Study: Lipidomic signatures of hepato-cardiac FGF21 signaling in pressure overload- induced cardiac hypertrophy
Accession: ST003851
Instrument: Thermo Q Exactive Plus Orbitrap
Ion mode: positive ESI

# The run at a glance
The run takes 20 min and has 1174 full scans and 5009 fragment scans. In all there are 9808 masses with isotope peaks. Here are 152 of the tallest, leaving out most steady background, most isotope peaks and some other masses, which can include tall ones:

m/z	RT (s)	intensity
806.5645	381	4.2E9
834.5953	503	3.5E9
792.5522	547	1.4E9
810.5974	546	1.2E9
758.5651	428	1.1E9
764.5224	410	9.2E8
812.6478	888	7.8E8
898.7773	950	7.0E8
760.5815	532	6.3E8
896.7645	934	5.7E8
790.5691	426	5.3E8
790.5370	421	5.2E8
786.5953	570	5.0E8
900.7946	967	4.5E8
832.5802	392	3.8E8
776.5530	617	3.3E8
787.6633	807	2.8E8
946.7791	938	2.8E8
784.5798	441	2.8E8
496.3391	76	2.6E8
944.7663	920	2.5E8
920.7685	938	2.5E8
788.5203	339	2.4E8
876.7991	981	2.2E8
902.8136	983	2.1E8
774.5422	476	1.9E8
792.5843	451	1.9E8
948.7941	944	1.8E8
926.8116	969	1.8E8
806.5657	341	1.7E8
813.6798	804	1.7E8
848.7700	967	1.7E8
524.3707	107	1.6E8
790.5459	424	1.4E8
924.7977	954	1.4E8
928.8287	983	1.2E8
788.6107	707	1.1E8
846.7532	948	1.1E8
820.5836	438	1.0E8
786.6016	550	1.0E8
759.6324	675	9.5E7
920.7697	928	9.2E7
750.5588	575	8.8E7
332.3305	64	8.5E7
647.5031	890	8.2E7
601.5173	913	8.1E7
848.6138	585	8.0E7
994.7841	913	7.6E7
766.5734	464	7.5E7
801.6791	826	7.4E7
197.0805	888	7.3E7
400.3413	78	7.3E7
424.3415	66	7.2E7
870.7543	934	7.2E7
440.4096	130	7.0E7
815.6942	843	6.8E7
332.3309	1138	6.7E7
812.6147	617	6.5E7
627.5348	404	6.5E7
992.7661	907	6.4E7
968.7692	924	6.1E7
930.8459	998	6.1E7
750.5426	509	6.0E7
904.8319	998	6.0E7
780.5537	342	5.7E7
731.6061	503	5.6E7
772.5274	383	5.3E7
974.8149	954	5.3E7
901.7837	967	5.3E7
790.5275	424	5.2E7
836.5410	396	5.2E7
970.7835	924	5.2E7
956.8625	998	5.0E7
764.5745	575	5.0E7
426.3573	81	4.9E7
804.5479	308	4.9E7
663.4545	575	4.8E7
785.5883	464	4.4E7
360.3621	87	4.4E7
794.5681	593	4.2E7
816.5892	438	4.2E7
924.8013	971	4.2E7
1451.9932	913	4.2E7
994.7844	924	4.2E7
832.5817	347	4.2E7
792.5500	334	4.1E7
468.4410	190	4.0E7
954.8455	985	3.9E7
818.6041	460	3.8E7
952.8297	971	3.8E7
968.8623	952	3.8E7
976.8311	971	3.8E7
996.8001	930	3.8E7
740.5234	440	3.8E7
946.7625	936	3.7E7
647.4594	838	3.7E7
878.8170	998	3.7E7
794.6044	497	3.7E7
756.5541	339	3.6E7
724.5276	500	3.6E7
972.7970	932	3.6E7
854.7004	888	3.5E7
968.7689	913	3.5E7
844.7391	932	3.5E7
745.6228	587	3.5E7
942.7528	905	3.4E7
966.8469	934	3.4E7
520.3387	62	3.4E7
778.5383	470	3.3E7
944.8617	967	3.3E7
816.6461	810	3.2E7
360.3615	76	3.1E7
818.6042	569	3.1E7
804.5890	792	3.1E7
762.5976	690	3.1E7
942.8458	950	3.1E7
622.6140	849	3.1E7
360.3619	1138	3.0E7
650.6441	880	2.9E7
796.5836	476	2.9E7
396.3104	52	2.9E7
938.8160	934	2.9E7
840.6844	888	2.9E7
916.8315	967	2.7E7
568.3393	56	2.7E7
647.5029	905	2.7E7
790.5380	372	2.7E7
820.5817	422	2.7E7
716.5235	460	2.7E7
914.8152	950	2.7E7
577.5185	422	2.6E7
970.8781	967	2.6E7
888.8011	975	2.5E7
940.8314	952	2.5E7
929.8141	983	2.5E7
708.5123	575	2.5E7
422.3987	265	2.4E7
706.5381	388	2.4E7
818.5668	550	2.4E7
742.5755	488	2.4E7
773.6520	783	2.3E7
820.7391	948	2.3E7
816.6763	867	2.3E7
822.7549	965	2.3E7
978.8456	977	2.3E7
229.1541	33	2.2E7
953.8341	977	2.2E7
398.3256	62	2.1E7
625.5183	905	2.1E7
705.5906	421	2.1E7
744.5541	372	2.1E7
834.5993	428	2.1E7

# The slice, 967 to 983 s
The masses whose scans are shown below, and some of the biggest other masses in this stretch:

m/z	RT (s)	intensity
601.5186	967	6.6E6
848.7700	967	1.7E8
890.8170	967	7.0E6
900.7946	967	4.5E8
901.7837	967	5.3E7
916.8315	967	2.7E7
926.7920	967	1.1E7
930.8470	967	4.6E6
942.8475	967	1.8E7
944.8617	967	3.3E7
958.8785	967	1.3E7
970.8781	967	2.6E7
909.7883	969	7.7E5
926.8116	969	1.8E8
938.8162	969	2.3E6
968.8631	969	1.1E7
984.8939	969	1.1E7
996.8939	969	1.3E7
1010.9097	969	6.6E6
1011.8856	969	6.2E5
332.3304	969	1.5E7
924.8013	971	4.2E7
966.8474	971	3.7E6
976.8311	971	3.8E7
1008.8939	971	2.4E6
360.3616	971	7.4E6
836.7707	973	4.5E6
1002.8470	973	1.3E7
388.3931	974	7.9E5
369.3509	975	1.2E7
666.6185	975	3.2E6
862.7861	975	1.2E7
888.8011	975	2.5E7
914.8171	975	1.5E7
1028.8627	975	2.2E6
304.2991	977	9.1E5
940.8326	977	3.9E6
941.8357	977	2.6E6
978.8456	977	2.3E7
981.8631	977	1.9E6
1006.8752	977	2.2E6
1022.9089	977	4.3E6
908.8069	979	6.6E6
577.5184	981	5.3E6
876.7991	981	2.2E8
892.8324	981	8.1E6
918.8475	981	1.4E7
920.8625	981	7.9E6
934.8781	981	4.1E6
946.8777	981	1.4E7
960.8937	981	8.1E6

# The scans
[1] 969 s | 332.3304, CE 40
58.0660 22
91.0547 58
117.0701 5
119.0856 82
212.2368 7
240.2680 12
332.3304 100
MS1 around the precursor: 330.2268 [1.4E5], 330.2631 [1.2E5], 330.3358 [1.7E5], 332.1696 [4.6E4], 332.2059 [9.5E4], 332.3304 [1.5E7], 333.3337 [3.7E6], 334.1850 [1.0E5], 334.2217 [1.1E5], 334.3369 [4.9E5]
Ion formula probably C23H42N+. Confidence 0.79.
Structure candidates for C23H42N [M]+, most likely first: dodecyl-[(4-ethylphenyl)methyl]-dimethylazanium, CCCCCCCCCCCC[N+](C)(C)Cc1ccc(CC)cc1: 27%; Benzyl-dimethyl-tetradecylammonium, CCCCCCCCCCCCCC[N+](C)(C)Cc1ccccc1: 8%; dodecyl-dimethyl-(1-phenylpropan-2-yl)azanium, CCCCCCCCCCCC[N+](C)(C)C(C)Cc1ccccc1: 6%; not listed: 59%
Peak assignments: m/z 58.0660 C3H8N+; m/z 91.0547 C7H7+; m/z 117.0701 C9H9+; m/z 119.0856 C9H11+; m/z 212.2368 C14H30N+; m/z 240.2680 C16H34N+ (C7H8 lost); m/z 332.3304 precursor

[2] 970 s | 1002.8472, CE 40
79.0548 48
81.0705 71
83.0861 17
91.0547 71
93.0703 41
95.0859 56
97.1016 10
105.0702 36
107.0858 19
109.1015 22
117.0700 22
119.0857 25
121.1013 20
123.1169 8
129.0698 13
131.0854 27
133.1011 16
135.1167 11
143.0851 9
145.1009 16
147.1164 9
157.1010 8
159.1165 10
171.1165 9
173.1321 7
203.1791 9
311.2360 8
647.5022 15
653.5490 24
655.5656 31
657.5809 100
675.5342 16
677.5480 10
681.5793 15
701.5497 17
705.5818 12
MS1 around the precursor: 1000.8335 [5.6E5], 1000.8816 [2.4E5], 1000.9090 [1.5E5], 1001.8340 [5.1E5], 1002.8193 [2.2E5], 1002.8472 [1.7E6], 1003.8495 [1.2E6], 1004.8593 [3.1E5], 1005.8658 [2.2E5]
Lipid: TG 62:9 (C65H108O6, [M+NH4]+).
Peak assignments: m/z 79.0548 C6H7+; m/z 81.0705 C6H9+; m/z 83.0861 C6H11+; m/z 91.0547 C7H7+; m/z 93.0703 C7H9+; m/z 95.0859 C7H11+; m/z 97.1016 C7H13+; m/z 105.0702 C8H9+; m/z 107.0858 C8H11+; m/z 109.1015 C8H13+; m/z 117.0700 C9H9+; m/z 119.0857 C9H11+; m/z 121.1013 C9H13+; m/z 123.1169 C9H15+; m/z 129.0698 C10H9+; m/z 131.0854 C10H11+; m/z 133.1011 C10H13+; m/z 135.1167 C10H15+; m/z 143.0851 C11H11+; m/z 145.1009 C11H13+; m/z 147.1164 C11H15+; m/z 157.1010 C12H13+; m/z 159.1165 C12H15+; m/z 171.1165 C13H15+; m/z 173.1321 C13H17+; m/z 203.1791 C15H23+; m/z 311.2360 C22H31O+; m/z 647.5022 C43H67O4+; m/z 653.5490 C43H73O4+; m/z 655.5656 C43H75O4+; m/z 657.5809 C43H77O4+; m/z 675.5342 C45H71O4+; m/z 701.5497 C47H73O4+; m/z 705.5818 C47H77O4+

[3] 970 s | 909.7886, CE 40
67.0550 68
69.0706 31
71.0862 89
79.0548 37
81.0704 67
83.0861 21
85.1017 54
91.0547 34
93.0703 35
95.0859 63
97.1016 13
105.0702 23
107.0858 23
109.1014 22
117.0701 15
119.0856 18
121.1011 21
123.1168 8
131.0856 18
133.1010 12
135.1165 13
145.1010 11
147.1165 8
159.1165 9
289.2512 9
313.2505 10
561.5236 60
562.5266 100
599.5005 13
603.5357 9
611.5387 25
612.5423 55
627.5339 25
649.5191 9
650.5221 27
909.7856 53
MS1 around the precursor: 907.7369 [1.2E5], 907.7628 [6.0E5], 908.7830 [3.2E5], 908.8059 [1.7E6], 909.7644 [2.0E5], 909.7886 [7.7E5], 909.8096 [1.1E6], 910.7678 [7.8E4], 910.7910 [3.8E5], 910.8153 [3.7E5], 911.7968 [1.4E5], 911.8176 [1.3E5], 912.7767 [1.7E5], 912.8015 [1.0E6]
Low-mass fragments fit 159.1165 C12H15+, 145.1010 C11H13+, 135.1165 C10H15+, 133.1010 C10H13+, 131.0856 C10H11+, 123.1168 C9H15+, 121.1011 C9H13+, 119.0856 C9H11+, 117.0701 C9H9+, 109.1014 C8H13+, 107.0858 C8H11+, 105.0702 C8H9+, 97.1016 C7H13+, 95.0859 C7H11+, 93.0703 C7H9+, 91.0547 C7H7+, 85.1017 C6H13+, 83.0861 C6H11+, 81.0704 C6H9+, 79.0548 C6H7+, 71.0862 C5H11+, 69.0706 C5H9+, 67.0550 C5H7+. Possible markers: 91.0547 (benzyl or tropylium). The spectrum may be mixed.

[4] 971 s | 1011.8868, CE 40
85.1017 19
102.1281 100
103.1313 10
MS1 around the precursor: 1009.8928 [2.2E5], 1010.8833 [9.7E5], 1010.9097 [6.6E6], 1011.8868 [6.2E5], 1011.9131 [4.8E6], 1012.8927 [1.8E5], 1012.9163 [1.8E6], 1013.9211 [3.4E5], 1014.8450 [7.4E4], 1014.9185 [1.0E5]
Low-mass fragments fit 102.1281 C6H16N+, 85.1017 C6H13+. The spectrum may be mixed.

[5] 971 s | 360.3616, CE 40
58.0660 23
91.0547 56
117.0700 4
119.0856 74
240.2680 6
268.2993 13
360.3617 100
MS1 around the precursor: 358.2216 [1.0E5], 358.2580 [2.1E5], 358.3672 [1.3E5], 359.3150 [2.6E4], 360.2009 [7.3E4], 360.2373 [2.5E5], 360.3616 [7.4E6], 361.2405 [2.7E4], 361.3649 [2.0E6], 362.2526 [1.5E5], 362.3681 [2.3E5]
C25H46N+; most likely C25H46N as [M]+. No structure assigned. Confidence 0.97. Likely class: Benzene and substituted derivatives.
Structure candidates for C25H46N [M]+, most likely first: (4-ethylphenyl)methyl-dimethyl-tetradecylazanium, CCCCCCCCCCCCCC[N+](C)(C)Cc1ccc(CC)cc1: 49%; Cetalkonium, CCCCCCCCCCCCCCCC[N+](C)(C)Cc1ccccc1: 13%; not listed: 38%
Peak assignments: m/z 58.0660 C3H8N+; m/z 91.0547 C7H7+; m/z 117.0700 C9H9+; m/z 119.0856 C9H11+; m/z 240.2680 C16H34N+; m/z 268.2993 C18H38N+ (C7H8 lost); m/z 360.3617 precursor

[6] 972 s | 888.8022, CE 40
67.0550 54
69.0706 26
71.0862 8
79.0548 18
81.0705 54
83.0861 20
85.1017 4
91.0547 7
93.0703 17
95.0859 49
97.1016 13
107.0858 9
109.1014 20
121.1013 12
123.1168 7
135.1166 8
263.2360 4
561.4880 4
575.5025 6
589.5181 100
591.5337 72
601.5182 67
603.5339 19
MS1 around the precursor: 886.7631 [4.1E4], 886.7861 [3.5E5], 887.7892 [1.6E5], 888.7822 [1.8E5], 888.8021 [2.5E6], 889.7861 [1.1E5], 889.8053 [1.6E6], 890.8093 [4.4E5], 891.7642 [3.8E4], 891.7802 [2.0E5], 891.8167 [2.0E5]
Level 3: TG 53:3 | C56H102O6 | [M+NH4]+.
Peak assignments: m/z 67.0550 C5H7+; m/z 69.0706 C5H9+; m/z 71.0862 C5H11+; m/z 79.0548 C6H7+; m/z 81.0705 C6H9+; m/z 83.0861 C6H11+; m/z 85.1017 C6H13+; m/z 91.0547 C7H7+; m/z 93.0703 C7H9+; m/z 95.0859 C7H11+; m/z 97.1016 C7H13+; m/z 107.0858 C8H11+; m/z 109.1014 C8H13+; m/z 121.1013 C9H13+; m/z 123.1168 C9H15+; m/z 135.1166 C10H15+; m/z 561.4880 C36H65O4+; m/z 575.5025 C37H67O4+; m/z 589.5181 C38H69O4+; m/z 591.5337 C38H71O4+; m/z 601.5182 C39H69O4+; m/z 603.5339 C39H71O4+

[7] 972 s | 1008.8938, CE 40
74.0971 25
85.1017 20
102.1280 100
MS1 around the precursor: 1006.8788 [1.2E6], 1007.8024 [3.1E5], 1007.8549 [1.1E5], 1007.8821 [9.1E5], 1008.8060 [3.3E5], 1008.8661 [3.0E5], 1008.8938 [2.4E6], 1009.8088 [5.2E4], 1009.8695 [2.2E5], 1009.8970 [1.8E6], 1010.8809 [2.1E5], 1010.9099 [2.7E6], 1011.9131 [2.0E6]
Ion formula C65H118NO6+; adduct and structure open. Confidence 0.95.
Peak assignments: m/z 85.1017 C6H13+

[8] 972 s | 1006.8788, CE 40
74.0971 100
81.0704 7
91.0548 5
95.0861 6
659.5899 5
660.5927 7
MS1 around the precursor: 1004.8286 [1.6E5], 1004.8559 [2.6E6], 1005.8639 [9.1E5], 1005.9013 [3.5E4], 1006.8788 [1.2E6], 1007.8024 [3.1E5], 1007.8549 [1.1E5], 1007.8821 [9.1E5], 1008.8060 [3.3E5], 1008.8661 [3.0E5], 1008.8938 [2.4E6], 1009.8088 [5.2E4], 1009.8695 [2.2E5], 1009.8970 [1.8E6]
Ion formula C65H116NO6+; adduct and structure open. Confidence 0.98. Likely class: Glycerolipids.
Peak assignments: m/z 81.0704 C6H9+; m/z 91.0548 C7H7+; m/z 95.0861 C7H11+; m/z 660.5927 C42H78NO4+

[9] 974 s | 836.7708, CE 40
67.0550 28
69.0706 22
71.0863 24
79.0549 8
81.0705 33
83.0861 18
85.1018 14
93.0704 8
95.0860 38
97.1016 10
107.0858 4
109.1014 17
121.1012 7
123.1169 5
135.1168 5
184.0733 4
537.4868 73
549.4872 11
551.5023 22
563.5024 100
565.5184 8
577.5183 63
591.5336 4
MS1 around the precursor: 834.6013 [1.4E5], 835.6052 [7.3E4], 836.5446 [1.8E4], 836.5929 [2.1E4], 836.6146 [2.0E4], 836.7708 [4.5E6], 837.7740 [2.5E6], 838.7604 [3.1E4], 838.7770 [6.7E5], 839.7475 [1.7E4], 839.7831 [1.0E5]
triacylglycerol; TG 49:1; C52H98O6; [M+NH4]+. Sum composition; the individual chains are not resolved.
Peak assignments: m/z 67.0550 C5H7+; m/z 69.0706 C5H9+; m/z 71.0863 C5H11+; m/z 79.0549 C6H7+; m/z 81.0705 C6H9+; m/z 83.0861 C6H11+; m/z 85.1018 C6H13+; m/z 93.0704 C7H9+; m/z 95.0860 C7H11+; m/z 97.1016 C7H13+; m/z 107.0858 C8H11+; m/z 109.1014 C8H13+; m/z 121.1012 C9H13+; m/z 123.1169 C9H15+; m/z 135.1168 C10H15+; m/z 537.4868 C34H65O4+; m/z 549.4872 C35H65O4+; m/z 551.5023 C35H67O4+; m/z 563.5024 C36H67O4+; m/z 565.5184 C36H69O4+; m/z 577.5183 C37H69O4+; m/z 591.5336 C38H71O4+

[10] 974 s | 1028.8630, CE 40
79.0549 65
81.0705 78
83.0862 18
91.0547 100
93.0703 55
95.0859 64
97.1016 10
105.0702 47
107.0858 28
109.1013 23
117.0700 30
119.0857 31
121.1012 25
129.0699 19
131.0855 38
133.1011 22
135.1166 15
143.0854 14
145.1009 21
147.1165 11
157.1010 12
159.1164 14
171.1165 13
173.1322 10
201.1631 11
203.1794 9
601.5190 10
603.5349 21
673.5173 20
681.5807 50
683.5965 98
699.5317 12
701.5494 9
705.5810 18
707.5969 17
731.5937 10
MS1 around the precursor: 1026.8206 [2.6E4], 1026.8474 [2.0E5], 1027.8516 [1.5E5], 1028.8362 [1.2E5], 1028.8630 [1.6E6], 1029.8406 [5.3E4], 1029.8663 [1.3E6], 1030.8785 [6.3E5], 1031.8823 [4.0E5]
Ion formula C65H115NNaO6+; adduct and structure open. Another ion of the same compound would help confirm this. Confidence 0.96.
Peak assignments: m/z 79.0549 C6H7+; m/z 81.0705 C6H9+; m/z 83.0862 C6H11+; m/z 91.0547 C7H7+; m/z 93.0703 C7H9+; m/z 95.0859 C7H11+; m/z 97.1016 C7H13+; m/z 105.0702 C8H9+; m/z 107.0858 C8H11+; m/z 109.1013 C8H13+; m/z 117.0700 C9H9+; m/z 119.0857 C9H11+; m/z 121.1012 C9H13+; m/z 129.0699 C10H9+; m/z 131.0855 C10H11+; m/z 133.1011 C10H13+; m/z 135.1166 C10H15+; m/z 143.0854 C11H11+; m/z 145.1009 C11H13+; m/z 147.1165 C11H15+; m/z 157.1010 C12H13+; m/z 159.1164 C12H15+; m/z 171.1165 C13H15+; m/z 173.1322 C13H17+; m/z 203.1794 C15H23+; m/z 673.5173 C43H70NaO4+; m/z 699.5317 C45H72NaO4+; m/z 701.5494 C45H74NaO4+; m/z 731.5937 C47H80NaO4+

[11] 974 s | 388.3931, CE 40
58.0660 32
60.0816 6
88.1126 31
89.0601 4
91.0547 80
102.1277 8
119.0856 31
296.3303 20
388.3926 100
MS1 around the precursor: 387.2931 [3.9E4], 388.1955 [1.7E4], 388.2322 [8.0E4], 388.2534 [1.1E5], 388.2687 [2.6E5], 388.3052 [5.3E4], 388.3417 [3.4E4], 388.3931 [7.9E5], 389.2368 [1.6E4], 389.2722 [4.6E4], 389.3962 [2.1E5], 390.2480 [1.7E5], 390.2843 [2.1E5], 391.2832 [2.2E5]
Ion formula C27H50N+; adduct and structure open. Confidence 1.00.
Peak assignments: m/z 58.0660 C3H8N+; m/z 60.0816 C3H10N+; m/z 88.1126 C5H14N+; m/z 91.0547 C7H7+; m/z 102.1277 C6H16N+; m/z 119.0856 C9H11+; m/z 296.3303 C20H42N+ (C7H8 lost); m/z 388.3926 precursor

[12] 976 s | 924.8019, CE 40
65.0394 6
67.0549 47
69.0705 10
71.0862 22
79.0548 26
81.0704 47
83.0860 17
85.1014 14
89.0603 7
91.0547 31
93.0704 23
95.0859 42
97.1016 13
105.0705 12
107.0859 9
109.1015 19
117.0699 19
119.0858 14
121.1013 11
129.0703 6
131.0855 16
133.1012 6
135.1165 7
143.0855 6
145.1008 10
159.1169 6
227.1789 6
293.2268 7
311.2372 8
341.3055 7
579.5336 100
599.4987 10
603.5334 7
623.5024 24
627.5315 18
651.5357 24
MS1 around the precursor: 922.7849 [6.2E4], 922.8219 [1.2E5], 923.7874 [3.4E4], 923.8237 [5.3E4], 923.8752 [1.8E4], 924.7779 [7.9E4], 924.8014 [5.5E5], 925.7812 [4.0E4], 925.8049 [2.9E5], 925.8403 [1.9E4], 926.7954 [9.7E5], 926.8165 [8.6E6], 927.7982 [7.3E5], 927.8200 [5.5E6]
Level 3: TG 56:6 | C59H102O6 | [M+NH4]+.
Peak assignments: m/z 65.0394 C5H5+; m/z 67.0549 C5H7+; m/z 69.0705 C5H9+; m/z 71.0862 C5H11+; m/z 79.0548 C6H7+; m/z 81.0704 C6H9+; m/z 83.0860 C6H11+; m/z 85.1014 C6H13+; m/z 91.0547 C7H7+; m/z 93.0704 C7H9+; m/z 95.0859 C7H11+; m/z 97.1016 C7H13+; m/z 105.0705 C8H9+; m/z 107.0859 C8H11+; m/z 109.1015 C8H13+; m/z 117.0699 C9H9+; m/z 119.0858 C9H11+; m/z 121.1013 C9H13+; m/z 129.0703 C10H9+; m/z 131.0855 C10H11+; m/z 133.1012 C10H13+; m/z 135.1165 C10H15+; m/z 143.0855 C11H11+; m/z 145.1008 C11H13+; m/z 159.1169 C12H15+; m/z 227.1789 C17H23+; m/z 293.2268 C22H29+; m/z 311.2372 C22H31O+; m/z 341.3055 C21H41O3+; m/z 579.5336 C37H71O4+; m/z 603.5334 C39H71O4+; m/z 623.5024 C41H67O4+; m/z 651.5357 C43H71O4+

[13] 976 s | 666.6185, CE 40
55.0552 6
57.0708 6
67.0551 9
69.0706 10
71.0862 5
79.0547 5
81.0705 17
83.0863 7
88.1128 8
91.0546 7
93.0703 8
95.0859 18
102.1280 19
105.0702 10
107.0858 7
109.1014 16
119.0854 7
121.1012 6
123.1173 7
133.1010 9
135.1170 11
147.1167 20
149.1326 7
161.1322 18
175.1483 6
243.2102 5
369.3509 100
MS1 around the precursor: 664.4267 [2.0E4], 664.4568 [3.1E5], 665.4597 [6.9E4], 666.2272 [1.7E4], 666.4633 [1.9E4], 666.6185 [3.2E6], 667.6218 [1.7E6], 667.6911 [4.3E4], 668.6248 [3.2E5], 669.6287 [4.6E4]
Ion formula C45H80NO2+; adduct and structure open. Confidence 1.00.
Peak assignments: m/z 55.0552 C4H7+; m/z 57.0708 C4H9+; m/z 67.0551 C5H7+; m/z 69.0706 C5H9+; m/z 71.0862 C5H11+; m/z 79.0547 C6H7+; m/z 81.0705 C6H9+; m/z 83.0863 C6H11+; m/z 91.0546 C7H7+; m/z 93.0703 C7H9+; m/z 95.0859 C7H11+; m/z 105.0702 C8H9+; m/z 107.0858 C8H11+; m/z 109.1014 C8H13+; m/z 119.0854 C9H11+; m/z 121.1012 C9H13+; m/z 123.1173 C9H15+; m/z 133.1010 C10H13+; m/z 135.1170 C10H15+; m/z 147.1167 C11H15+; m/z 149.1326 C11H17+; m/z 161.1322 C12H17+; m/z 175.1483 C13H19+; m/z 243.2102 C18H27+; m/z 369.3509 C27H45+

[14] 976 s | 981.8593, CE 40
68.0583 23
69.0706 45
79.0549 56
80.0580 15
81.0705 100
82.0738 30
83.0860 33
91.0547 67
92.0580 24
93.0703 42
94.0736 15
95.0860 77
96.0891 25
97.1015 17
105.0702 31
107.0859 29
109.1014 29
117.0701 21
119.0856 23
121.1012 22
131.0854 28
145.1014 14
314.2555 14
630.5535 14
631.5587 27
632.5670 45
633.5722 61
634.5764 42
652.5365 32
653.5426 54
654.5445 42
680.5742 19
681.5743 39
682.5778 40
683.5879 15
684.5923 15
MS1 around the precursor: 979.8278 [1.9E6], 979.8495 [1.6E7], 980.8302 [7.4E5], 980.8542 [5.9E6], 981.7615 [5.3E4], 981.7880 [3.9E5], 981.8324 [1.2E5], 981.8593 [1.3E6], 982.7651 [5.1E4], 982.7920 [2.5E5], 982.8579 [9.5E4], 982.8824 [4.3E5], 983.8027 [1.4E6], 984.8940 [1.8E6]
Ion formula C62H113N2O6+; adduct and structure open. Another ion of the same compound would help confirm this. Confidence 0.93.
Peak assignments: m/z 69.0706 C5H9+; m/z 79.0549 C6H7+; m/z 81.0705 C6H9+; m/z 83.0860 C6H11+; m/z 91.0547 C7H7+; m/z 93.0703 C7H9+; m/z 95.0860 C7H11+; m/z 97.1015 C7H13+; m/z 105.0702 C8H9+; m/z 107.0859 C8H11+; m/z 109.1014 C8H13+; m/z 117.0701 C9H9+; m/z 119.0856 C9H11+; m/z 121.1012 C9H13+; m/z 131.0854 C10H11+; m/z 145.1014 C11H13+; m/z 631.5587 C40H73NO4+•; m/z 633.5722 C43H73N2O+; m/z 634.5764 C40H76NO4+; m/z 652.5365 C38H72N2O6+•; m/z 653.5426 C42H71NO4+•; m/z 654.5445 C42H72NO4+; m/z 681.5743 C44H75NO4+•; m/z 682.5778 C44H76NO4+; m/z 683.5879 C44H77NO4+•; m/z 684.5923 C44H78NO4+

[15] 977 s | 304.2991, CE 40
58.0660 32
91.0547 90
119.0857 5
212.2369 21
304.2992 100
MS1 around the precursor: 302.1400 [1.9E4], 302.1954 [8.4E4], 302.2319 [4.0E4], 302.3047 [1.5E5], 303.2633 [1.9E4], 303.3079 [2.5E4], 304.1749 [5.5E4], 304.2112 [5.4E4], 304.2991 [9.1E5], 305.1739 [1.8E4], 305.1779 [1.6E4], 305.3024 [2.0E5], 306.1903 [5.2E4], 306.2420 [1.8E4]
Benzododecinium, CCCCCCCCCCCC[N+](C)(C)Cc1ccccc1 or a close isomer (C21H38N, [M]+). Confidence 0.97.
Peak assignments: m/z 58.0660 C3H8N+; m/z 91.0547 C7H7+; m/z 119.0857 C9H11+; m/z 212.2369 C14H30N+ (C7H8 lost); m/z 304.2992 precursor

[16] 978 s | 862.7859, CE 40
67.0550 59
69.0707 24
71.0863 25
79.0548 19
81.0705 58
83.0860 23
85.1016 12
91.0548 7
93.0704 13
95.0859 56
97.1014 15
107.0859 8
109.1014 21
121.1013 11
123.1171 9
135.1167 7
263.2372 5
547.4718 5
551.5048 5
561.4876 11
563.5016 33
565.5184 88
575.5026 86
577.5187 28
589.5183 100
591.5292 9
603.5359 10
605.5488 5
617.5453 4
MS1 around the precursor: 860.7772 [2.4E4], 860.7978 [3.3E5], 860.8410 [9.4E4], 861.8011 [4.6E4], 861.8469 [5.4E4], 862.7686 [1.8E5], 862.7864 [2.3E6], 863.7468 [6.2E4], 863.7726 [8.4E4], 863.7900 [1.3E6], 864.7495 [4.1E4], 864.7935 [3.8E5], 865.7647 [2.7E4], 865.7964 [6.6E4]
Level 3: TG 51:2 | C54H100O6 | [M+NH4]+.
Peak assignments: m/z 67.0550 C5H7+; m/z 69.0707 C5H9+; m/z 71.0863 C5H11+; m/z 79.0548 C6H7+; m/z 81.0705 C6H9+; m/z 83.0860 C6H11+; m/z 85.1016 C6H13+; m/z 91.0548 C7H7+; m/z 93.0704 C7H9+; m/z 95.0859 C7H11+; m/z 97.1014 C7H13+; m/z 107.0859 C8H11+; m/z 109.1014 C8H13+; m/z 121.1013 C9H13+; m/z 123.1171 C9H15+; m/z 135.1167 C10H15+; m/z 263.2372 C18H31O+; m/z 547.4718 C35H63O4+; m/z 551.5048 C35H67O4+; m/z 561.4876 C36H65O4+; m/z 563.5016 C36H67O4+; m/z 565.5184 C36H69O4+; m/z 575.5026 C37H67O4+; m/z 577.5187 C37H69O4+; m/z 589.5183 C38H69O4+; m/z 603.5359 C39H71O4+; m/z 605.5488 C39H73O4+

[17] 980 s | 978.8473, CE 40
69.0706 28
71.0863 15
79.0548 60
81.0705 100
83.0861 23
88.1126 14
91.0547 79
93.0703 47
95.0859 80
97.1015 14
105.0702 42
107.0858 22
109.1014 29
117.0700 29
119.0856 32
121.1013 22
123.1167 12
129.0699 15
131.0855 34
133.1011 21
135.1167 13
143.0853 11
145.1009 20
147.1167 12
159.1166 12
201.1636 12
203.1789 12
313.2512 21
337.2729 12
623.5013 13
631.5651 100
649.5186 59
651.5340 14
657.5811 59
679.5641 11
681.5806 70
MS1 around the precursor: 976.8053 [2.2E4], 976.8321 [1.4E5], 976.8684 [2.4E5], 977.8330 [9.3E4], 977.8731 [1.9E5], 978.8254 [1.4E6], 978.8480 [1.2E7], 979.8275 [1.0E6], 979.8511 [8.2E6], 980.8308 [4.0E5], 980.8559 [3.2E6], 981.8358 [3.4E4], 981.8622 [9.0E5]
Ion formula C63H112NO6+; adduct and structure open. Confidence 1.00.
Peak assignments: m/z 69.0706 C5H9+; m/z 71.0863 C5H11+; m/z 79.0548 C6H7+; m/z 81.0705 C6H9+; m/z 83.0861 C6H11+; m/z 91.0547 C7H7+; m/z 93.0703 C7H9+; m/z 95.0859 C7H11+; m/z 97.1015 C7H13+; m/z 105.0702 C8H9+; m/z 107.0858 C8H11+; m/z 109.1014 C8H13+; m/z 117.0700 C9H9+; m/z 119.0856 C9H11+; m/z 121.1013 C9H13+; m/z 123.1167 C9H15+; m/z 129.0699 C10H9+; m/z 131.0855 C10H11+; m/z 133.1011 C10H13+; m/z 135.1167 C10H15+; m/z 143.0853 C11H11+; m/z 145.1009 C11H13+; m/z 147.1167 C11H15+; m/z 159.1166 C12H15+; m/z 201.1636 C15H21+; m/z 203.1789 C15H23+; m/z 337.2729 C21H37O3+; m/z 623.5013 C41H67O4+; m/z 631.5651 C41H75O4+; m/z 649.5186 C43H69O4+; m/z 651.5340 C43H71O4+; m/z 657.5811 C43H77O4+; m/z 679.5641 C45H75O4+; m/z 681.5806 C45H77O4+

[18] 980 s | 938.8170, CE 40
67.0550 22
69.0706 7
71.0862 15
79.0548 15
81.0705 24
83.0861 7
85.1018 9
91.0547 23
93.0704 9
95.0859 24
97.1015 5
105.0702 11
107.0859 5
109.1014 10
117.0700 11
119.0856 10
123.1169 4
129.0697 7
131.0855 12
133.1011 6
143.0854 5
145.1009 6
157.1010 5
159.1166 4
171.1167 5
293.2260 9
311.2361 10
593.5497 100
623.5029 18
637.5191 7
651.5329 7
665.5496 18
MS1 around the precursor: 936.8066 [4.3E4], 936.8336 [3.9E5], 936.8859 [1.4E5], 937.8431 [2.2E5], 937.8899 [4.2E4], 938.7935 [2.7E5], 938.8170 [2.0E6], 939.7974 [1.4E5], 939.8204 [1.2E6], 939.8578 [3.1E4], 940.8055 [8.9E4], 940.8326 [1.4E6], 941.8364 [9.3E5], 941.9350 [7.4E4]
triacylglycerol; TG 57:6; C60H104O6; [M+NH4]+.
Peak assignments: m/z 67.0550 C5H7+; m/z 69.0706 C5H9+; m/z 71.0862 C5H11+; m/z 79.0548 C6H7+; m/z 81.0705 C6H9+; m/z 83.0861 C6H11+; m/z 85.1018 C6H13+; m/z 91.0547 C7H7+; m/z 93.0704 C7H9+; m/z 95.0859 C7H11+; m/z 97.1015 C7H13+; m/z 105.0702 C8H9+; m/z 107.0859 C8H11+; m/z 109.1014 C8H13+; m/z 117.0700 C9H9+; m/z 119.0856 C9H11+; m/z 123.1169 C9H15+; m/z 129.0697 C10H9+; m/z 131.0855 C10H11+; m/z 133.1011 C10H13+; m/z 143.0854 C11H11+; m/z 145.1009 C11H13+; m/z 157.1010 C12H13+; m/z 159.1166 C12H15+; m/z 171.1167 C13H15+; m/z 293.2260 C22H29+; m/z 311.2361 C22H31O+; m/z 593.5497 C38H73O4+; m/z 623.5029 C41H67O4+; m/z 637.5191 C42H69O4+; m/z 651.5329 C43H71O4+; m/z 665.5496 C44H73O4+

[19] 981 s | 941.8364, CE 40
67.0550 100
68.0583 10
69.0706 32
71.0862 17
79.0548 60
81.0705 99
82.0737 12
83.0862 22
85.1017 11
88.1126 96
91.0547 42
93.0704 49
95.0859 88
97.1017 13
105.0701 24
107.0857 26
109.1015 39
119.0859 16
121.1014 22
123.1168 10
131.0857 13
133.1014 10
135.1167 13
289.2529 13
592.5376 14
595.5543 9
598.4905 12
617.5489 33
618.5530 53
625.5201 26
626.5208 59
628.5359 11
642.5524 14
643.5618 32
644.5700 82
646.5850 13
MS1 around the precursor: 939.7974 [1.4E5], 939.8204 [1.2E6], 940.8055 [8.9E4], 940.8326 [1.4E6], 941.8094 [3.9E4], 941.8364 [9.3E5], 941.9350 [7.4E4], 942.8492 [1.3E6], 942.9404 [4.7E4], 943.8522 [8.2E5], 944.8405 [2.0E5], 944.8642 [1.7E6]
Ion formula C60H110NO6+; adduct and structure open. Confidence 0.90. Likely class: Glycerolipids. What was isolated is the M+1 isotope of that ion.

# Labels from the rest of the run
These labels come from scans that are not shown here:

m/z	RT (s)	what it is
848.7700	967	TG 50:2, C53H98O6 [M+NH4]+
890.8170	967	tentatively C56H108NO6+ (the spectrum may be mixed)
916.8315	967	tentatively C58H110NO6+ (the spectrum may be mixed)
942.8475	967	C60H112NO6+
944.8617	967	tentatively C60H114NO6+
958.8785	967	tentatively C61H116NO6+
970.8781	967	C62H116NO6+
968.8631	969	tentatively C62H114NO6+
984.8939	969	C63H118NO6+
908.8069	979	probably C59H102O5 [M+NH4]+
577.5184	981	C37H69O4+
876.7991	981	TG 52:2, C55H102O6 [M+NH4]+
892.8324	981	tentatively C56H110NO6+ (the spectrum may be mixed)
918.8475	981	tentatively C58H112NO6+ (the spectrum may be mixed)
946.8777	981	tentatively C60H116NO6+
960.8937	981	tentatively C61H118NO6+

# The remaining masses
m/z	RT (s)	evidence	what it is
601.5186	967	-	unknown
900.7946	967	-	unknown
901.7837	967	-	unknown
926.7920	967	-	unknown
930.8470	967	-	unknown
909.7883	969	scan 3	unknown
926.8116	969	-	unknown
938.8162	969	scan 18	TG 57:6, C60H104O6 [M+NH4]+
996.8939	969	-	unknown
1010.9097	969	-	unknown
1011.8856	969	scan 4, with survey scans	probably an isotope peak of 1010.8829
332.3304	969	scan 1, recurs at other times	tentatively C23H42N+ (perhaps background, or a peak's tail)
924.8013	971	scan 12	TG 56:6, C59H102O6 [M+NH4]+
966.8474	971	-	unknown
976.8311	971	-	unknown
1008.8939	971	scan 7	C65H118NO6+
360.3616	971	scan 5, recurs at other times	probably C25H46N [M]+ (perhaps background, or a peak's tail)
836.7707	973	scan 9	TG 49:1, C52H98O6 [M+NH4]+
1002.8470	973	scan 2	TG 62:9, C65H108O6 [M+NH4]+
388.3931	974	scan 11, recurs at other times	C27H50N+ (perhaps background, or a peak's tail)
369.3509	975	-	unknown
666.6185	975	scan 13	C45H80NO2+
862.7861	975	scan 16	TG 51:2, C54H100O6 [M+NH4]+
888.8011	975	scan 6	TG 53:3, C56H102O6 [M+NH4]+
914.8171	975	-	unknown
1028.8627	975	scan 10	probably C65H115NNaO6+
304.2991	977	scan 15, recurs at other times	Benzododecinium or an isomer, C21H38N [M]+, usually a lab contaminant (perhaps background, or a peak's tail)
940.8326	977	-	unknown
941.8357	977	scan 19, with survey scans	probably an isotope peak of 940.8326
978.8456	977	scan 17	C63H112NO6+
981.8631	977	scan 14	probably C62H113N2O6+
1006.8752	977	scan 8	C65H116NO6+
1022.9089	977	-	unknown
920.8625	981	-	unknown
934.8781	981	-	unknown